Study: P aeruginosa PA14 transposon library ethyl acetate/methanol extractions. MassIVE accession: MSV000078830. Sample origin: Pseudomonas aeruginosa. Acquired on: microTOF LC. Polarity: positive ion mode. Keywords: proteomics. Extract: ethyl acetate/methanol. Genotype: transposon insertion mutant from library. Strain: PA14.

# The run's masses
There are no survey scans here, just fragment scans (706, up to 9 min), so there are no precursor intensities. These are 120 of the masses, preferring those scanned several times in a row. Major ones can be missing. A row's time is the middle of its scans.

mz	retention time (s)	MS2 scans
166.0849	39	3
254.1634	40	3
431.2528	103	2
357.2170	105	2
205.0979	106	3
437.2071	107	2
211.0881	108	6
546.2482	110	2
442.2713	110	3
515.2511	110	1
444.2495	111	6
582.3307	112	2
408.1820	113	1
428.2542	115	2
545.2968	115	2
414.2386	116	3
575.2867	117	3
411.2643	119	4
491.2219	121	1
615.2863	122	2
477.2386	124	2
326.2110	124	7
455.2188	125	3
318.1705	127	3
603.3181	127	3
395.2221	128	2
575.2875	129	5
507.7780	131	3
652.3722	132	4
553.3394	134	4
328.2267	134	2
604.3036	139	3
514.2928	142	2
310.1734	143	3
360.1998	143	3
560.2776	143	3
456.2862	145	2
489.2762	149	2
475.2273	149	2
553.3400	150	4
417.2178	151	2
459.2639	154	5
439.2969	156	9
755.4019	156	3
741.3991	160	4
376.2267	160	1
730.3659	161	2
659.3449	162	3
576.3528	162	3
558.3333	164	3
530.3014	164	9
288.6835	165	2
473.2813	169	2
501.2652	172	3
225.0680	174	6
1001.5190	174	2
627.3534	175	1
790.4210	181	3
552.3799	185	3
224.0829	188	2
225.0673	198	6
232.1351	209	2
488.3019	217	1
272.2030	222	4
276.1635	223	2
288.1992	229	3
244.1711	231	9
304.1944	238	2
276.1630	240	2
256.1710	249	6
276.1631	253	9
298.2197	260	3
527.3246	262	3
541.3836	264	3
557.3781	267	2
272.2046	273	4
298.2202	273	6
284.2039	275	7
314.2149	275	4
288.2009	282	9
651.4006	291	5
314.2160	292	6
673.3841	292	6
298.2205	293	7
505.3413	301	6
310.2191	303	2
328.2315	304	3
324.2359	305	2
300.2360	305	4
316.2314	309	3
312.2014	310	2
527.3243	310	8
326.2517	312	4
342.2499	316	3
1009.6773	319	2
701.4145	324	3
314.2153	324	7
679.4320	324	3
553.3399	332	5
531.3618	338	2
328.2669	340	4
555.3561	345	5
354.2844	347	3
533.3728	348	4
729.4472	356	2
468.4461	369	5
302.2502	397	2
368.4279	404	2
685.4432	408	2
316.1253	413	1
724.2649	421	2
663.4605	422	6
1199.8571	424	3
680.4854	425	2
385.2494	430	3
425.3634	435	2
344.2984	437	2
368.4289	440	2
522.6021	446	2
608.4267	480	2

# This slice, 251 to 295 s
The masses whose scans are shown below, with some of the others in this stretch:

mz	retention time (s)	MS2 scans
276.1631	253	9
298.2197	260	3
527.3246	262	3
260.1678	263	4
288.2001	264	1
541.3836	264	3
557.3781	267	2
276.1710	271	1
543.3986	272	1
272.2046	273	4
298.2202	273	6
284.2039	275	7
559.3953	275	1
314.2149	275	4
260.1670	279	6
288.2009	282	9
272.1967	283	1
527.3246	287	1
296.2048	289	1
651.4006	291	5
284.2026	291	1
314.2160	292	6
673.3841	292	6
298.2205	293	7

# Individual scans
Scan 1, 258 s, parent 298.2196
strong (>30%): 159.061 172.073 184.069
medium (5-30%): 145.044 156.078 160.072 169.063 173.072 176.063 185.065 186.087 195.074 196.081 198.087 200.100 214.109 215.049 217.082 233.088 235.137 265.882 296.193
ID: Tentative composition C20H28NO+. A better scan would help confirm this. Some main peaks are unassigned, so the spectrum may be mixed.

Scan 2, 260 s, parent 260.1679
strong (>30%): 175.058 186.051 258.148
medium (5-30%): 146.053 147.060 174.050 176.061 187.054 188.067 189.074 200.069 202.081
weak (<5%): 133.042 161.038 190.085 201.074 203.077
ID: Reads as calcium adduct ion (CaC15H26N+).

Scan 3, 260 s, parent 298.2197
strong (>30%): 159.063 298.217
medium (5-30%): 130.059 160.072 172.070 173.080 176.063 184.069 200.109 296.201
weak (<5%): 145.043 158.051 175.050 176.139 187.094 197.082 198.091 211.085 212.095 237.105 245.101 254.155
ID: Tentative composition C20H28NO+. A better scan would help confirm this.

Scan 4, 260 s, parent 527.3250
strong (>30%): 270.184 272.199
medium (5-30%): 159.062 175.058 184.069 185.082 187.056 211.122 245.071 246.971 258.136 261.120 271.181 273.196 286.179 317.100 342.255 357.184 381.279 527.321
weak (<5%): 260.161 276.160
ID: [M+Na]+ of C26H48O9; a weak lead is Rha-C10-C10, CCCCCCCC(CC(=O)O)OC(=O)CC(CCCCCCC)OC1OC(C)C(O)C(O)C1O or something close to it. A better scan would help confirm this.
Peak formulas, by exact mass:
m/z 159.062 C5H12NaO4+
m/z 185.082 C9H13O4+
m/z 357.184 C16H30NaO7+ (loss of C10H18O2)
m/z 527.321 C26H48NaO9+ precursor

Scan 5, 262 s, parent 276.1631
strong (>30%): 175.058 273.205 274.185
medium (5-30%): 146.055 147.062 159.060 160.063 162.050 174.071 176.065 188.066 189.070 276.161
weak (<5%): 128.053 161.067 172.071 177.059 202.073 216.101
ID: Tentative composition C16H22NO3+. A better scan would help confirm this. Some main peaks are unassigned, so the spectrum may be mixed.

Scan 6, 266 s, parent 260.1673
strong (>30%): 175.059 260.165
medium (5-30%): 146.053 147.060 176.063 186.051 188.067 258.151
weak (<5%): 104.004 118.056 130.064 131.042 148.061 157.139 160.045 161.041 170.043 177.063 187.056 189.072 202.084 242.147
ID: Reads as calcium adduct ion (CaC15H26N+).

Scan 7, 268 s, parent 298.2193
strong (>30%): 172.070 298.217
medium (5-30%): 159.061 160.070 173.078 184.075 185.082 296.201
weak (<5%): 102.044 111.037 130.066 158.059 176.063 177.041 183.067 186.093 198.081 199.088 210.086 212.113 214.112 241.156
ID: Tentative composition C20H28NO+.

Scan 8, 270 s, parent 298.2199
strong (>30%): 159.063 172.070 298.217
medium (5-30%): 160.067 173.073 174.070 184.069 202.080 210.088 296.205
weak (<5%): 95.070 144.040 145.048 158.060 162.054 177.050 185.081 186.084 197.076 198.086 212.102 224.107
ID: Tentative composition C20H28NO+. Some main peaks are unassigned, so the spectrum may be mixed.

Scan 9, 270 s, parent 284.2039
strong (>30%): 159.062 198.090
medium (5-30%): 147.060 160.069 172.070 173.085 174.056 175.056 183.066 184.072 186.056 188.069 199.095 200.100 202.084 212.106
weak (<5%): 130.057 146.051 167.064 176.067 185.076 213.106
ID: Tentative composition C19H26NO+. A better scan would help confirm this. Some main peaks are unassigned, so the spectrum may be mixed.

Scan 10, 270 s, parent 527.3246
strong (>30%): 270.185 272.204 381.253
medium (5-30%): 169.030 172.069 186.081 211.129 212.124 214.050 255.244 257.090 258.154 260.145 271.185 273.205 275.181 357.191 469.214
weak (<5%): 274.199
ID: Tentative composition C26H48NaO9+. A better scan would help confirm this.

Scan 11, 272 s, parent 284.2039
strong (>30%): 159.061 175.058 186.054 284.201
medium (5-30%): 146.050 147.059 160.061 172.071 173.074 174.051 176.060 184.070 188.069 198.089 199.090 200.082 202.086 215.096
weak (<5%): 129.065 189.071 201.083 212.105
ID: Tentative composition C19H26NO+. A better scan would help confirm this. Some main peaks are unassigned, so the spectrum may be mixed.

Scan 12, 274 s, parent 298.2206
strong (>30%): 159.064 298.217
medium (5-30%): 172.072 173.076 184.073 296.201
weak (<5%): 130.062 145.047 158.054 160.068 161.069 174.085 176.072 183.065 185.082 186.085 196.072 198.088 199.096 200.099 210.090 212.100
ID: Tentative composition C20H28NO+. A better scan would help confirm this.

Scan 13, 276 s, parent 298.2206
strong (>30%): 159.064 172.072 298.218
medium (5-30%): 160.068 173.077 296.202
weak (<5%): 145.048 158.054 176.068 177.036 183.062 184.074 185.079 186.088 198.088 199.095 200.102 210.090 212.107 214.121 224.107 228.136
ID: Tentative composition C20H28NO+. A better scan would help confirm this.

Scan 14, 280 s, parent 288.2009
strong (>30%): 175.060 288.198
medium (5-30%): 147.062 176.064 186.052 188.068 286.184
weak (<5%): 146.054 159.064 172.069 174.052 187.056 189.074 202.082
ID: Reads as calcium adduct ion (CaC17H30N+).

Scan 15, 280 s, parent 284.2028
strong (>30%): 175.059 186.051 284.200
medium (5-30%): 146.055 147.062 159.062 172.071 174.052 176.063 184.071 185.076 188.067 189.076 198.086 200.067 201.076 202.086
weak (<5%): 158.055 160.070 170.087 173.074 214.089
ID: Tentative composition C19H26NO+. A better scan would help confirm this. Some main peaks are unassigned, so the spectrum may be mixed.

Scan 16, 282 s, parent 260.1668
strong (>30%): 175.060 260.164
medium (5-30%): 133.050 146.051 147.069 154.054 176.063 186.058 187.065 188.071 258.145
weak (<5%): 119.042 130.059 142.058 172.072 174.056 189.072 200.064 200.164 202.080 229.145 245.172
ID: Tentative composition C16H22NO2+. A better scan would help confirm this.

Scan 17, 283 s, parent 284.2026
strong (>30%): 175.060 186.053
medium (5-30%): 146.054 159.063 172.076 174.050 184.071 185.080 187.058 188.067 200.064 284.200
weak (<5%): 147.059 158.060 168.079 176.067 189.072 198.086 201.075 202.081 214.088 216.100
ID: Tentative composition C19H26NO+. A better scan would help confirm this. Some main peaks are unassigned, so the spectrum may be mixed.

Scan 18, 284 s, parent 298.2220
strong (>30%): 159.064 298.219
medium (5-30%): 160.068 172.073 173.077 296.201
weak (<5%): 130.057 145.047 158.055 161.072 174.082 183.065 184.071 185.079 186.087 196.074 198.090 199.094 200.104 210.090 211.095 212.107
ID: Tentative composition C20H28NO+.

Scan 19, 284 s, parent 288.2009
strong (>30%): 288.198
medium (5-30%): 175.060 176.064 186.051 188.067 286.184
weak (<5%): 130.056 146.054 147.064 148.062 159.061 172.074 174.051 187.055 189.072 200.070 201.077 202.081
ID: Reads as calcium adduct ion (CaC17H30N+).

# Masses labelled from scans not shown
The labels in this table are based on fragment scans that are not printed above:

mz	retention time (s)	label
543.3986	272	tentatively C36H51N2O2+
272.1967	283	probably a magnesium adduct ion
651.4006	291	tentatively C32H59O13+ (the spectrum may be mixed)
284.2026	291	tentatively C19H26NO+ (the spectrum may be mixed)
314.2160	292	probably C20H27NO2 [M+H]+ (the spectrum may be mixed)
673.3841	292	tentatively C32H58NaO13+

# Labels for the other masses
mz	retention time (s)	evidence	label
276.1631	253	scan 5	tentatively C16H22NO3+ (the spectrum may be mixed)
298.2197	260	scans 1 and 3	tentatively C20H28NO+ (the spectrum may be mixed)
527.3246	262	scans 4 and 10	tentatively Rha-C10-C10 or an isomer, C26H48O9 [M+Na]+
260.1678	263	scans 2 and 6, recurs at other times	probably a calcium adduct ion (perhaps background, or a peak's tail)
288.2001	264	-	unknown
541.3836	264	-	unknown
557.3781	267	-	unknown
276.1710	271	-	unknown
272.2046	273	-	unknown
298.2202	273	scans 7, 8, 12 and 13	tentatively C20H28NO+
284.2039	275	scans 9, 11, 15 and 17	tentatively C19H26NO+ (the spectrum may be mixed)
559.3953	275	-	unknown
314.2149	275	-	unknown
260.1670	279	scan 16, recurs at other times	tentatively C16H22NO2+ (perhaps background, or a peak's tail)
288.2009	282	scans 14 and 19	probably a calcium adduct ion
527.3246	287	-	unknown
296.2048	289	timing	probably [M+H-H2O]+ of the molecule that gives 314.2160 (C20H27NO2)
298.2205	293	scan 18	tentatively C20H28NO+

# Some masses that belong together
- At 292 s, 2 masses probably come from one molecule, C20H27NO2: 314.2160 [M+H]+ and 296.2048 [M+H-H2O]+.